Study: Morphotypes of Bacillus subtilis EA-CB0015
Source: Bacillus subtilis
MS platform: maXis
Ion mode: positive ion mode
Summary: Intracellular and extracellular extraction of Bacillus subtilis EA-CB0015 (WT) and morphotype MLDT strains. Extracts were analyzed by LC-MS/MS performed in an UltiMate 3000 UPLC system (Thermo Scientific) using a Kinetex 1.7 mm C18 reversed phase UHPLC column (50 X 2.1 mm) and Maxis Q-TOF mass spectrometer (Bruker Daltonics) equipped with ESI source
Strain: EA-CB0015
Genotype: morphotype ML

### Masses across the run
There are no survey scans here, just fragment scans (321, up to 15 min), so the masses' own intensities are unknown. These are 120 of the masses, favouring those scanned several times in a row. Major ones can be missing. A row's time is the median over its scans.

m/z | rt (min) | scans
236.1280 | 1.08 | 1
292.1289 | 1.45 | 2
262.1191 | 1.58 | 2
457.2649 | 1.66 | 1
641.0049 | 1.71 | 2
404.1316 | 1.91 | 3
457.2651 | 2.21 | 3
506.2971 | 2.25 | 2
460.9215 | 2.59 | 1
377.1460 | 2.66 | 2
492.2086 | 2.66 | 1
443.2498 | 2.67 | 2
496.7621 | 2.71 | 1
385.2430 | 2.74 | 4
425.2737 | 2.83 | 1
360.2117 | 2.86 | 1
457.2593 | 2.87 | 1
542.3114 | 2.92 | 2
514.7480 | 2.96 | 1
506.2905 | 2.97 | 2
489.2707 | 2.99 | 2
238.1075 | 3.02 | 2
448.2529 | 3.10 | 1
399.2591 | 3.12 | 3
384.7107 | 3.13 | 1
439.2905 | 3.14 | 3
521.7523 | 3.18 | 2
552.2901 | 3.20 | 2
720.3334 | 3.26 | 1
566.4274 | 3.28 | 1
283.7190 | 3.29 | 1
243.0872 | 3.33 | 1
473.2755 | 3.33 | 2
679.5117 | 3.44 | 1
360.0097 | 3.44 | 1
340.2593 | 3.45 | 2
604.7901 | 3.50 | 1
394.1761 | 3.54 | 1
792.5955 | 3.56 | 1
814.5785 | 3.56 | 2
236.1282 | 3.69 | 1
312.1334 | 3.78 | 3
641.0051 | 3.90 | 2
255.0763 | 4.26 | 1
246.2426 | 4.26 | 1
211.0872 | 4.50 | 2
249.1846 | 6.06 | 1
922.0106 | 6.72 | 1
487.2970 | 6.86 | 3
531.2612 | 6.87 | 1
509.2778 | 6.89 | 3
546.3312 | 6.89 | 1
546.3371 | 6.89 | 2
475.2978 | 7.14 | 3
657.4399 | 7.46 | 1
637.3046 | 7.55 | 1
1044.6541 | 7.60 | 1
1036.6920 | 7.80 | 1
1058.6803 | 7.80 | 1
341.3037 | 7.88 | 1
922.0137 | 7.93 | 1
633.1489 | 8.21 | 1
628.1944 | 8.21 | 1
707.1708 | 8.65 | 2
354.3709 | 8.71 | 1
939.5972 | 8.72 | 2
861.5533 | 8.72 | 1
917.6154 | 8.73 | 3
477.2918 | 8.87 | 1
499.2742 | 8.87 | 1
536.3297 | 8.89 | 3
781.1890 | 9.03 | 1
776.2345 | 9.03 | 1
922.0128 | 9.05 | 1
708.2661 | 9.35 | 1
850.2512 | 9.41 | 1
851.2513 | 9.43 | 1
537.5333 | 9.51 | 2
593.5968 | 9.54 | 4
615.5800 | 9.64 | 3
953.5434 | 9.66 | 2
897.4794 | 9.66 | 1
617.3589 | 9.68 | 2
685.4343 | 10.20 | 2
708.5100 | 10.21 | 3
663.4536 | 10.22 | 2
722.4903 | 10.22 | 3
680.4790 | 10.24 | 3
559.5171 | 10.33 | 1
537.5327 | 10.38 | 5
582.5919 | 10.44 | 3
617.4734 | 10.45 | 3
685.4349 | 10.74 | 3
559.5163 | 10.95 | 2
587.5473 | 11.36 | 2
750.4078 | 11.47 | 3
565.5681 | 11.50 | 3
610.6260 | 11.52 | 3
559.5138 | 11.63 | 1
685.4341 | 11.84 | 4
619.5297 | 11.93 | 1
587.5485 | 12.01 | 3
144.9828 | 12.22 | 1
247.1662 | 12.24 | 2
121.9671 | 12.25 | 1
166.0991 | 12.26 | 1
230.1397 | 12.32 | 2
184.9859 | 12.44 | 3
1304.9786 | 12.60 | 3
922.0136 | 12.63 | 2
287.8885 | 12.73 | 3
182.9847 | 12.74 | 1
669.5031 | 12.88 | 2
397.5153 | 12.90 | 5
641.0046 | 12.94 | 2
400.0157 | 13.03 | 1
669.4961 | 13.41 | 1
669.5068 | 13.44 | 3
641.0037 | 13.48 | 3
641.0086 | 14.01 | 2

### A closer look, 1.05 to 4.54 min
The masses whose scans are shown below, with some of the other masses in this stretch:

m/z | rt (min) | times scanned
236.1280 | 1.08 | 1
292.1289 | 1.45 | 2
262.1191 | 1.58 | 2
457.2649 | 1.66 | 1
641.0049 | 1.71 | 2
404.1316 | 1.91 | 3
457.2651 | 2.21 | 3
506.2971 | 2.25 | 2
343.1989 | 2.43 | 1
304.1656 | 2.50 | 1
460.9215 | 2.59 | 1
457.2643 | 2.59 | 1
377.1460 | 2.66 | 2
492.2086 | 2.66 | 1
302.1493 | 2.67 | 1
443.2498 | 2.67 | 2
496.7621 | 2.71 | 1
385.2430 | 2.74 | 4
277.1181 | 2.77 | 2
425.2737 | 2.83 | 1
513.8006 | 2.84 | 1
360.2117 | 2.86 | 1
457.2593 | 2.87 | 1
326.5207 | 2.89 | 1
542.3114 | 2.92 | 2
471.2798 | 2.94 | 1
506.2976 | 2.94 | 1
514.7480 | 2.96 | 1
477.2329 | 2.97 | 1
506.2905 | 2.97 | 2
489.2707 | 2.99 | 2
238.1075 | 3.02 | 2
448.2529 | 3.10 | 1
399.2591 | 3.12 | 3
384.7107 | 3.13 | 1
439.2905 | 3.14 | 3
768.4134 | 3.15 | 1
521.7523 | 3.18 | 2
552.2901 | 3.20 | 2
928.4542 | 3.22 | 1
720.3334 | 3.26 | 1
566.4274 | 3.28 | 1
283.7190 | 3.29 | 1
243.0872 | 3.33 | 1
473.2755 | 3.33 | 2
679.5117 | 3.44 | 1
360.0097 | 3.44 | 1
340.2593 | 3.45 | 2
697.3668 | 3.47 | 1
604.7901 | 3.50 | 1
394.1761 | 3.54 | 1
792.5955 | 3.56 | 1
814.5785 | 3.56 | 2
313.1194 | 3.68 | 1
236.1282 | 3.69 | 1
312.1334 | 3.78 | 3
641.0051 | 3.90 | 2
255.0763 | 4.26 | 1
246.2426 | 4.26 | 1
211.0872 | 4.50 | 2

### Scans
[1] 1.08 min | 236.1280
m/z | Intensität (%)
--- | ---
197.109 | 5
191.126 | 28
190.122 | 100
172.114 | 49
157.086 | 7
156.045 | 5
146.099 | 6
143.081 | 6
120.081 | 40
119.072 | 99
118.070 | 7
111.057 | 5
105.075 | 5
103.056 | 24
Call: Ion C13H18NO3+, likely [M+H]+ of C13H17NO3; structure open. Likely class: Carboxylic acids and derivatives. This scan alone may not settle the call.
Peak formulas, by exact mass: m/z 120.081 C8H10N+ (C5H8O3 lost); m/z 156.045 C10H6NO+; m/z 157.086 C8H13O3+ (C5H5N lost); m/z 172.114 C12H14N+ (CH2O2 + H2O lost); m/z 190.122 C12H16NO+ (CH2O2 lost)
Ranked candidates for C13H17NO3 [M+H]+: CC(=O)C(C)NC(Cc1ccccc1)C(=O)O (in silico): 15%; none of these: 85%

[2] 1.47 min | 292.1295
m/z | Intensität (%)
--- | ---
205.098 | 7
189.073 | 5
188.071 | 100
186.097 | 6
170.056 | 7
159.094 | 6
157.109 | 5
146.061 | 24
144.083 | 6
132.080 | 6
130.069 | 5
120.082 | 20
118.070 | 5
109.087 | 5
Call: [M+H]+ of C14H17N3O4; a weak lead is NC(CO)C(=O)NC(Cc1c[nH]c2ccccc12)C(=O)O or something close to it. Likely class: Carboxylic acids and derivatives.
Peak formulas, by exact mass: m/z 120.082 C8H10N+ (C6H8N2O4 lost); m/z 146.061 C9H8NO+ (C5H10N2O3 lost); m/z 170.056 C6H8N3O3+ (C8H10O lost); m/z 188.071 C11H10NO2+ (C3H8N2O2 lost); m/z 205.098 C11H13N2O2+ (C3H5NO2 lost)

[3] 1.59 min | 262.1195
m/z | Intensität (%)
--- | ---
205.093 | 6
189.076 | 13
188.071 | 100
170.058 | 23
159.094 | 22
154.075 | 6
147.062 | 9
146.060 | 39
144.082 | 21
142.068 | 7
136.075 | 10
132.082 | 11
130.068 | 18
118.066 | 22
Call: [M+H]+ of C13H15N3O3; a weak lead is Glycyl-tryptophan, NCC(=O)NC(Cc1c[nH]c2ccccc12)C(=O)O or something close to it. Likely class: Carboxylic acids and derivatives.
Peak formulas, by exact mass: m/z 118.066 C8H8N+ (C5H8N2O3 lost); m/z 132.082 C9H10N+ (C4H6N2O3 lost); m/z 136.075 C8H10NO+ (C5H6N2O2 lost); m/z 144.082 C10H10N+ (C3H6N2O3 lost); m/z 146.060 C9H8NO+ (C4H8N2O2 lost); m/z 170.058 C6H8N3O3+ (C7H8 lost); m/z 188.071 C11H10NO2+ (C2H6N2O lost)

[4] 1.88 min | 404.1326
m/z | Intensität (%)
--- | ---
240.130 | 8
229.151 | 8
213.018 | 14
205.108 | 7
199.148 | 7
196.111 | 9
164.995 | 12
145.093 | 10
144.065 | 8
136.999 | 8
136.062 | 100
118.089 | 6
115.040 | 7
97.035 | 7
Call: Ion C14H23N5O7P+, likely [M+H]+ of C14H22N5O7P; structure open. This scan alone may not settle the call.
Peak formulas, by exact mass: m/z 115.040 C5H7O3+; m/z 144.065 C6H10NO3+
Ranked candidates for C14H22N5O7P [M+H]+: B-Factor, CCCCOP(=O)(O)OC1C(CO)OC(n2cnc3c(N)ncnc32)C1O: 25%; CCOP(=O)(OCC)OCC1OC(n2cnc3c(N)ncnc32)C(O)C1O: 7%; CCCCOP(=O)(O)OCC1OC(n2cnc3c(N)ncnc32)C(O)C1O: 3%; none of these: 65%

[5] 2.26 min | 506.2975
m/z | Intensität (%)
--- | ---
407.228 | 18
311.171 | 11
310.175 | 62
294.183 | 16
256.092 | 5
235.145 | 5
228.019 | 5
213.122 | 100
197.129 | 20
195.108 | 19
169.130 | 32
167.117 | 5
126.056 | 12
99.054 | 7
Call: Ion C25H40N5O6+, likely [M+H]+ of C25H39N5O6; structure open. Likely class: Polypeptides. This scan alone may not settle the call.
Peak formulas, by exact mass: m/z 126.056 C6H8NO2+; m/z 195.108 C5H15N4O4+; m/z 197.129 C10H17N2O2+; m/z 235.145 C13H19N2O2+; m/z 256.092 C10H14N3O5+; m/z 294.183 C15H24N3O3+; m/z 311.171 C14H23N4O4+ (C11H17NO2 lost); m/z 407.228 C20H31N4O5+ (C5H9NO lost)
Ranked candidates for C25H39N5O6 [M+H]+: CC(C)C(N)C(=O)N1CCCC1C(=O)N1CCCC1C(=O)N1CCCC1C(=O)N1CCCC1C(=O)O (in silico): 18%; none of these: 82%

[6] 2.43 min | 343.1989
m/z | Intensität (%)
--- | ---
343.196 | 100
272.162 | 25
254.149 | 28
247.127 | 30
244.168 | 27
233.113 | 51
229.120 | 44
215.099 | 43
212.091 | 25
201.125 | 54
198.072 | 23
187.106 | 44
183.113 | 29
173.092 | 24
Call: Formula: undetermined. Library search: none.

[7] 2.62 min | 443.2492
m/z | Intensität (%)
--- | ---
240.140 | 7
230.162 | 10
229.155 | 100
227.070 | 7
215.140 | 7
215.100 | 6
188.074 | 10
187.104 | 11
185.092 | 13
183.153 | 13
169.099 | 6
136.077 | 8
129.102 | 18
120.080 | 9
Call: Best ion formula, uncertain: C20H35N4O7+. This spectrum alone may not be enough to confirm it.
Peak formulas, by exact mass: m/z 120.080 C8H10N+; m/z 129.102 C6H13N2O+; m/z 136.077 C8H10NO+; m/z 185.092 C8H13N2O3+; m/z 215.100 C4H15N4O6+; m/z 215.140 C10H19N2O3+; m/z 227.070 C14H11O3+; m/z 229.155 C11H21N2O3+; m/z 240.140 C16H18NO+

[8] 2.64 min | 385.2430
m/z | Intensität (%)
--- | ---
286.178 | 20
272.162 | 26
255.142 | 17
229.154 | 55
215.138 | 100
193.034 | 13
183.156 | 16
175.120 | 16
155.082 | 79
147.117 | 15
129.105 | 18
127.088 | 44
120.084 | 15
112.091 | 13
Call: Ion C18H33N4O5+, likely [M+H]+ of C18H32N4O5; structure open. Likely class: Polypeptides. This scan alone may not settle the call.
Peak formulas, by exact mass: m/z 127.088 C6H11N2O+; m/z 147.117 C11H15+; m/z 155.082 C7H11N2O2+; m/z 175.120 C6H15N4O2+; m/z 215.138 C10H19N2O3+ (C8H14N2O2 lost); m/z 229.154 C11H21N2O3+ (C7H12N2O2 lost); m/z 272.162 C12H22N3O4+ (C6H11NO lost); m/z 286.178 C13H24N3O4+ (C5H9NO lost)
Ranked candidates for C18H32N4O5 [M+H]+: CCC(C)C(NC(=O)C1CCCN1C(=O)CNC(=O)C(N)C(C)C)C(=O)O (in silico): 7%; CC(C)CC(NC(=O)C1CCCN1C(=O)CNC(=O)C(N)C(C)C)C(=O)O (in silico): 4%; none of these: 89%

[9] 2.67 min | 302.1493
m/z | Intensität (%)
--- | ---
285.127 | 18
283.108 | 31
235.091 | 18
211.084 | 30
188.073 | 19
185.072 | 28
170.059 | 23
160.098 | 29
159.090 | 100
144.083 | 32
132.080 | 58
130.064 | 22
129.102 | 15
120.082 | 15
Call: [M+H]+ of C16H19N3O3; a weak lead is trp-pro, NC(Cc1c[nH]c2ccccc12)C(=O)N1CCCC1C(=O)O or something close to it. Likely class: Carboxylic acids and derivatives.
Peak formulas, by exact mass: m/z 120.082 C8H10N+ (C8H10N2O3 lost); m/z 129.102 C6H13N2O+ (C10H7NO2 lost); m/z 130.064 C9H8N+ (C7H12N2O3 lost); m/z 132.080 C9H10N+ (C7H10N2O3 lost); m/z 144.083 C10H10N+ (C6H10N2O3 lost); m/z 160.098 C7H14NO3+ (C9H6N2 lost); m/z 170.059 C11H8NO+ (C5H12N2O2 lost); m/z 185.072 C11H9N2O+ (C5H11NO2 lost)

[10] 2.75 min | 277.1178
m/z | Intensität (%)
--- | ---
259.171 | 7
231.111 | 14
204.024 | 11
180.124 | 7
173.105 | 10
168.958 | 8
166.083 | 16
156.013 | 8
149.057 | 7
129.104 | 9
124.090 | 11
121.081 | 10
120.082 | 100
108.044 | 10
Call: Ion C14H17N2O4+, likely [M+H]+ of C14H16N2O4; structure open. Likely class: Carboxylic acids and derivatives.
Peak formulas, by exact mass: m/z 108.044 C6H6NO+ (C8H11NO3 lost); m/z 120.082 C8H10N+ (C6H7NO4 lost); m/z 149.057 C4H9N2O4+ (C10H8 lost)
Ranked candidates for C14H18N2O5 [M+H-H2O]+: Glutamylphenylalanine, NC(CCC(=O)NC(Cc1ccccc1)C(=O)O)C(=O)O: 19%; none of these: 81%

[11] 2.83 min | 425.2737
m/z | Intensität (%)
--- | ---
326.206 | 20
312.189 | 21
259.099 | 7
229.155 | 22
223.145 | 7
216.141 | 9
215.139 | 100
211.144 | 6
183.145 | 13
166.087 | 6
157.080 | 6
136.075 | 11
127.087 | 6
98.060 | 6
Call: Ion C21H37N4O5+, likely [M+H]+ of C21H36N4O5; structure open. Likely class: Polypeptides. This scan alone may not settle the call.
Peak formulas, by exact mass: m/z 98.060 C5H8NO+; m/z 127.087 C6H11N2O+; m/z 136.075 C8H10NO+; m/z 166.087 C9H12NO2+; m/z 211.144 C11H19N2O2+; m/z 215.139 C10H19N2O3+; m/z 223.145 C12H19N2O2+; m/z 229.155 C11H21N2O3+ (C10H16N2O2 lost); m/z 326.206 C16H28N3O4+ (C5H9NO lost)
Ranked candidates for C21H36N4O5 [M+H]+: CCC(C)C(N)C(=O)N1CCCC1C(=O)N1CCCC1C(=O)NC(C(=O)O)C(C)C (in silico): 8%; CC(C)CC(N)C(=O)N1CCCC1C(=O)N1CCCC1C(=O)NC(C(=O)O)C(C)C (in silico): 5%; none of these: 87%

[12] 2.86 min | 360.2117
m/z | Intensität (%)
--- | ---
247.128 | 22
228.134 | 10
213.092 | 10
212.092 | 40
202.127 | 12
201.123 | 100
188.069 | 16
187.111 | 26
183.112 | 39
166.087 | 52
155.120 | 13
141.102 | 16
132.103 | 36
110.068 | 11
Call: Ion C16H30N3O6+, likely [M+H]+ of C16H29N3O6; structure open.
Peak formulas, by exact mass: m/z 132.103 C6H14NO2+; m/z 141.102 C7H13N2O+; m/z 155.120 C8H15N2O+; m/z 166.087 C9H12NO2+ (C7H18N2O4 lost); m/z 183.112 C9H15N2O2+ (C7H15NO4 lost); m/z 188.069 C11H10NO2+; m/z 201.123 C9H17N2O3+ (C7H13NO3 lost); m/z 212.092 C10H14NO4+ (C6H16N2O2 lost); m/z 213.092 C14H13O2+; m/z 228.134 C10H18N3O3+ (C6H12O3 lost); m/z 247.128 C10H19N2O5+ (C6H11NO lost)
Ranked candidates for C16H29N3O6 [M+H]+: Asp-Leu-Leu, CC(C)CC(NC(=O)C(CC(C)C)NC(=O)C(N)CC(=O)O)C(=O)O: 7%; Asp-Ile-Ile, CCC(C)C(NC(=O)C(NC(=O)C(N)CC(=O)O)C(C)CC)C(=O)O: 6%; Asp-Ile-Leu, CCC(C)C(NC(=O)C(N)CC(=O)O)C(=O)NC(CC(C)C)C(=O)O: 4%; Leu-Asp-Leu, CC(C)CC(N)C(=O)NC(CC(=O)O)C(=O)NC(CC(C)C)C(=O)O: 3%; Leu-Asp-Ile, CCC(C)C(NC(=O)C(CC(=O)O)NC(=O)C(N)CC(C)C)C(=O)O: 3%; none of these: 77%

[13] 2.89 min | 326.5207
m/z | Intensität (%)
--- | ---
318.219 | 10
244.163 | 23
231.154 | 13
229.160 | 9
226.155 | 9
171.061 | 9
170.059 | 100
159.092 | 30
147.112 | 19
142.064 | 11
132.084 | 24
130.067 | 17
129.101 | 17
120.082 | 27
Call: By mass alone: 120.082 C8H10N+. Often a marker: 120.082 (phenylalanine immonium); isomers are possible. Formula: undetermined. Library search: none.

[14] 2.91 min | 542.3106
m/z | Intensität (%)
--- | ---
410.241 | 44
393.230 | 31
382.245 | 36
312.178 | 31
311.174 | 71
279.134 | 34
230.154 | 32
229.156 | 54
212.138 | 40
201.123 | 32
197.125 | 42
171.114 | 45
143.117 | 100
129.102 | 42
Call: Formula: undetermined. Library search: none.

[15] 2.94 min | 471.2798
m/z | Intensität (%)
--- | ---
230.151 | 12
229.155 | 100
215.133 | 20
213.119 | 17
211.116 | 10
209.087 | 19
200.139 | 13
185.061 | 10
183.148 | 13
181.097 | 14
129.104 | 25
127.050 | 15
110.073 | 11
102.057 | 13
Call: Best ion formula, uncertain: C22H39N4O7+. This scan alone may not settle the call.
Peak formulas, by exact mass: m/z 127.050 C5H7N2O2+; m/z 129.104 C6H13N2O+; m/z 181.097 C9H13N2O2+; m/z 185.061 C12H9O2+; m/z 200.139 C9H18N3O2+; m/z 209.087 C5H13N4O5+; m/z 213.119 C5H17N4O5+; m/z 229.155 C11H21N2O3+; m/z 230.151 C10H20N3O3+

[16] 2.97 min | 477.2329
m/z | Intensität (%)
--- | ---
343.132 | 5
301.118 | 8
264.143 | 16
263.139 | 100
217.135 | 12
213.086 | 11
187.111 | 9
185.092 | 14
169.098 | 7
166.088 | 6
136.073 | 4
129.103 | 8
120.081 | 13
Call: Best ion formula, uncertain: C23H33N4O7+.
Peak formulas, by exact mass: m/z 120.081 C8H10N+; m/z 129.103 C6H13N2O+; m/z 166.088 C9H12NO2+; m/z 169.098 C8H13N2O2+; m/z 185.092 C8H13N2O3+; m/z 187.111 C13H15O+; m/z 213.086 C9H13N2O4+; m/z 217.135 C13H17N2O+; m/z 263.139 C14H19N2O3+; m/z 301.118 C16H17N2O4+ (C7H16N2O3 lost); m/z 343.132 C18H19N2O5+ (C5H14N2O2 lost)

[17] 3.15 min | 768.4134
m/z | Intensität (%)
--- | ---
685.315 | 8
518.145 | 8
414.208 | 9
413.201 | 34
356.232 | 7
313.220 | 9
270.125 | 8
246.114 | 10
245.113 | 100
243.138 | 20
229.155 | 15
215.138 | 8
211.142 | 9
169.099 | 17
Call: Best ion formula, uncertain: C35H58N7O12+. This scan alone may not settle the call.
Peak formulas, by exact mass: m/z 169.099 C8H13N2O2+; m/z 211.142 C6H19N4O4+; m/z 229.155 C11H21N2O3+; m/z 270.125 C15H16N3O2+; m/z 313.220 C10H29N6O5+; m/z 518.145 C17H24N7O12+

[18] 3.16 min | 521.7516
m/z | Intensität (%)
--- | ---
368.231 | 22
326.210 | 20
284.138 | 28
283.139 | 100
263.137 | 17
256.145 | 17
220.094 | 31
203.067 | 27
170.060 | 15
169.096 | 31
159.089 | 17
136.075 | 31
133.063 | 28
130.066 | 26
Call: By mass alone: 130.066 C9H8N+. Often a marker: 130.066 (indole methylene); isomers are possible. Formula: undetermined. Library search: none.

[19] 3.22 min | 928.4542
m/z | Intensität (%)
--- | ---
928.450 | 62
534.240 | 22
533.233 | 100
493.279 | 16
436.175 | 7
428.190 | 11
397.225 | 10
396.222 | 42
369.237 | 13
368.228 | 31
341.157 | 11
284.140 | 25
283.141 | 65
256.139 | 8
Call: Best ion formula, uncertain: C42H62N11O13+.
Peak formulas, by exact mass: m/z 284.140 C16H18N3O2+; m/z 928.450 precursor

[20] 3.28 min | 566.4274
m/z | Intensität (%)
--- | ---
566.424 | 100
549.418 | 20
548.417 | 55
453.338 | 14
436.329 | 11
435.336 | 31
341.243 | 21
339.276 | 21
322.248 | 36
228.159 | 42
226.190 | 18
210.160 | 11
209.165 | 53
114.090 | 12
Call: Tentatively O=C1CCCCCNC(=O)CCCCCNC(=O)CCCCCNC(=O)CCCCCNC(=O)CCCCCN1 (C30H55N5O5, [M+H]+).
Peak formulas, by exact mass: m/z 209.165 C12H21N2O+; m/z 210.160 C11H20N3O+; m/z 228.159 C12H22NO3+; m/z 339.276 C18H35N4O2+; m/z 341.243 C18H33N2O4+; m/z 436.329 C23H42N5O3+ (C7H14O2 lost); m/z 548.417 C30H54N5O4+ (H2O lost); m/z 566.424 precursor
Ranked candidates for C30H55N5O5 [M+H]+: O=C1CCCCCNC(=O)CCCCCNC(=O)CCCCCNC(=O)CCCCCNC(=O)CCCCCN1: 55%; none of these: 45%

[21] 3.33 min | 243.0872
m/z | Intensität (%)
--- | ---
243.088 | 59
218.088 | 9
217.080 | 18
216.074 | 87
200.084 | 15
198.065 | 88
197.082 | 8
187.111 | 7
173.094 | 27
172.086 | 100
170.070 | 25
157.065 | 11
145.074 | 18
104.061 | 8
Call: Ion formula C12H11N4O2+; adduct and structure open. This scan alone may not settle the call.

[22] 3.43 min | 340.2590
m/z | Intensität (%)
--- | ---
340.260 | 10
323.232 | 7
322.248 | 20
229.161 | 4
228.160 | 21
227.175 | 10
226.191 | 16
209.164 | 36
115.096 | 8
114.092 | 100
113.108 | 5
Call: Tentatively O=C1CCCCCNC(=O)CCCCCNC(=O)CCCCCN1 (C18H33N3O3, [M+H]+).
Peak formulas, by exact mass: m/z 113.108 C6H13N2+; m/z 114.092 C6H12NO+; m/z 209.164 C12H21N2O+ (C6H13NO2 lost); m/z 226.191 C12H24N3O+ (C6H10O2 lost); m/z 227.175 C12H23N2O2+ (C6H11NO lost); m/z 228.160 C12H22NO3+ (C6H12N2 lost); m/z 322.248 C18H32N3O2+ (H2O lost); m/z 323.232 C18H31N2O3+ (NH3 lost); m/z 340.260 precursor
Ranked candidates: O=C1CCCCCNC(=O)CCCCCNC(=O)CCCCCN1 as [M+H]+: 69%; 6-[6-(6-aminohexanoylamino)hexanoylamino]hexanoic acid, NCCCCCC(=O)NCCCCCC(=O)NCCCCCC(=O)O as [M+H-H2O]+: 5%; none of these: 26%

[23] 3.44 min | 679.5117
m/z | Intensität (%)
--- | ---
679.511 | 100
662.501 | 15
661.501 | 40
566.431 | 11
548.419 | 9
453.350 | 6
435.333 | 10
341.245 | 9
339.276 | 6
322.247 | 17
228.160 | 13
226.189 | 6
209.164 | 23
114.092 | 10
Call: Comes out with scan 22, and the two masses fit one molecule, C18H33N3O3, as [M+H]+ there and [2M+H]+ here. The ion is then C36H67N6O6+.
Peak formulas, by exact mass: m/z 114.092 C6H12NO+; m/z 209.164 C12H21N2O+; m/z 228.160 C12H22NO3+; m/z 339.276 C18H35N4O2+; m/z 661.501 C36H65N6O5+ (H2O lost); m/z 679.511 precursor

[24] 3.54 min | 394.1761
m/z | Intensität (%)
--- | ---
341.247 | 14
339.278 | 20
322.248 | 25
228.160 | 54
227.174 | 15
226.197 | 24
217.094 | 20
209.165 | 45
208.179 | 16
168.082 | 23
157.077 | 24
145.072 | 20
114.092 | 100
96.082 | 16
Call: By mass alone: 96.082 C6H10N+. Formula: undetermined. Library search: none.

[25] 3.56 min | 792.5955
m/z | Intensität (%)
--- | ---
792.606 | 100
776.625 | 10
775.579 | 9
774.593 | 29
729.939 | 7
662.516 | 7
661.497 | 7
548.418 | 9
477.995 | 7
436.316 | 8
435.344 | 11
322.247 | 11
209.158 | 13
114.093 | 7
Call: Neutral losses: H2O to 774.593. By mass alone: 114.093 C6H12NO+. Formula: undetermined. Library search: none.

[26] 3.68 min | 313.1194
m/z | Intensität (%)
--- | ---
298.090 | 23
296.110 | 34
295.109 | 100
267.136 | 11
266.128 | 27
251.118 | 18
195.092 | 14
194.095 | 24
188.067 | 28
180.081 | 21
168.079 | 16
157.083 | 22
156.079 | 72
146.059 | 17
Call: Neutral losses: H2O to 295.109. Formula: undetermined. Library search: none.

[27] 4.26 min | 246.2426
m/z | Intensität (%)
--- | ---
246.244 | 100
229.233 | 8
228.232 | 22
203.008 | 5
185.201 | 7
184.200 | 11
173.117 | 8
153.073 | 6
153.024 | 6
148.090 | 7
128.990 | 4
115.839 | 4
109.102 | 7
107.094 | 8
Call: Best ion formula, uncertain: C14H32NO2+.

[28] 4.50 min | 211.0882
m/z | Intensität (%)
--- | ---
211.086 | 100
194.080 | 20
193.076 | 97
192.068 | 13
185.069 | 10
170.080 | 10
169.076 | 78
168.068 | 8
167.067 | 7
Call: Likely 1-acetyl beta carboline, CC(=O)c1nccc2c1[nH]c1ccccc12 (C13H10N2O, [M+H]+).
Peak formulas, by exact mass: m/z 169.076 C11H9N2+ (C2H2O lost); m/z 193.076 C13H9N2+ (H2O lost); m/z 211.086 precursor
Ranked candidates for C13H10N2O [M+H]+: 1-acetyl beta carboline, CC(=O)c1nccc2c1[nH]c1ccccc12: 71%; 1-(9H-pyrido[3,4-b]indol-4-yl)ethanone, CC(=O)c1cncc2[nH]c3ccccc3c12: 5%; none of these: 24%

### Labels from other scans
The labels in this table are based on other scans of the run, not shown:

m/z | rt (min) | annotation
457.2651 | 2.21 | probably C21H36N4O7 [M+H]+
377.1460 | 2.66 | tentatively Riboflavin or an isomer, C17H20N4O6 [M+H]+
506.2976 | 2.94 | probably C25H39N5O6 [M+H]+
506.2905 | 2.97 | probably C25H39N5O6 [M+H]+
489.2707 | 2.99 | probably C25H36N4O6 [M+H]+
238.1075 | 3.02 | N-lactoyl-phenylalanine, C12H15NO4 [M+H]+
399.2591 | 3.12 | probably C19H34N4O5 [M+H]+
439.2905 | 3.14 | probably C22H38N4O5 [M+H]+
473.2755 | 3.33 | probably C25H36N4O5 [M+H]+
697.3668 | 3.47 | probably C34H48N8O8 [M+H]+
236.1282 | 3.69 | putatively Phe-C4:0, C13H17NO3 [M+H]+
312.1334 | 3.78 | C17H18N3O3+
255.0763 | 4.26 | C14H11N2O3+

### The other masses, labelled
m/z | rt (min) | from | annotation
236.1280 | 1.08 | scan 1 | probably C13H17NO3 [M+H]+
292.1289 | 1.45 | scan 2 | tentatively NC(CO)C(=O)NC(Cc1c[nH]c2ccccc12)C(=O)O or an isomer, C14H17N3O4 [M+H]+
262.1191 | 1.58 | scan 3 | tentatively Glycyl-tryptophan or an isomer, C13H15N3O3 [M+H]+
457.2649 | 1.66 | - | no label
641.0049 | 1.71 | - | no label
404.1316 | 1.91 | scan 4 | probably C14H22N5O7P [M+H]+
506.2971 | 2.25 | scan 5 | probably C25H39N5O6 [M+H]+
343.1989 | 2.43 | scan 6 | no label
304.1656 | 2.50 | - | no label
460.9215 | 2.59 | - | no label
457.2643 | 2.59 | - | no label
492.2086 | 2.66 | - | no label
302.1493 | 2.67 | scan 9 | tentatively trp-pro or an isomer, C16H19N3O3 [M+H]+
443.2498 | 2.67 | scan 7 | tentatively C20H35N4O7+
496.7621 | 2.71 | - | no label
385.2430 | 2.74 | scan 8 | probably C18H32N4O5 [M+H]+
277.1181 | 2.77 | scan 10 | probably C14H16N2O4 [M+H]+
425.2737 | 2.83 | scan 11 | probably C21H36N4O5 [M+H]+
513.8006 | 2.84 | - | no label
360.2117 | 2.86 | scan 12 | probably C16H29N3O6 [M+H]+
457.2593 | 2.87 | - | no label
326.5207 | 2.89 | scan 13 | no label
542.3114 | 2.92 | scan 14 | no label
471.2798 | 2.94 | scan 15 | tentatively C22H39N4O7+
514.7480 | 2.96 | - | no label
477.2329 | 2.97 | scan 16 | tentatively C23H33N4O7+
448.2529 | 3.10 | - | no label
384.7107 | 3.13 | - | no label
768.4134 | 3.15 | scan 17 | tentatively C35H58N7O12+
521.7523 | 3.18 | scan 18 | no label
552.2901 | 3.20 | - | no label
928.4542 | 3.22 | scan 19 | tentatively C42H62N11O13+
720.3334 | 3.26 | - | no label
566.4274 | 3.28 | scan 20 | tentatively O=C1CCCCCNC(=O)CCCCCNC(=O)CCCCCNC(=O)CCCCCNC(=O)CCCCCN1, C30H55N5O5 [M+H]+, usually a lab contaminant
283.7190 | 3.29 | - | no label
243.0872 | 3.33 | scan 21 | probably C12H11N4O2+
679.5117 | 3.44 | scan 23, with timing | probably [2M+H]+ of the molecule that gives 340.2593 (tentatively O=C1CCCCCNC(=O)CCCCCNC(=O)CCCCCN1), usually a lab contaminant
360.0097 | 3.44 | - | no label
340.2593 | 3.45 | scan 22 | tentatively O=C1CCCCCNC(=O)CCCCCNC(=O)CCCCCN1, C18H33N3O3 [M+H]+, usually a lab contaminant
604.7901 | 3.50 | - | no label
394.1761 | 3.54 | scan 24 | no label
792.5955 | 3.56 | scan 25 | no label
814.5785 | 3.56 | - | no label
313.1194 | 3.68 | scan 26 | no label
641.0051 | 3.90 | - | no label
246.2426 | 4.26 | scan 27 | tentatively C14H32NO2+
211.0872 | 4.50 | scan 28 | likely 1-acetyl beta carboline, C13H10N2O [M+H]+

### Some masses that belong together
- At 3.45 min, 2 masses probably come from one molecule, tentatively O=C1CCCCCNC(=O)CCCCCNC(=O)CCCCCN1 (C18H33N3O3), usually a lab contaminant: 340.2593 [M+H]+ and 679.5117 [2M+H]+.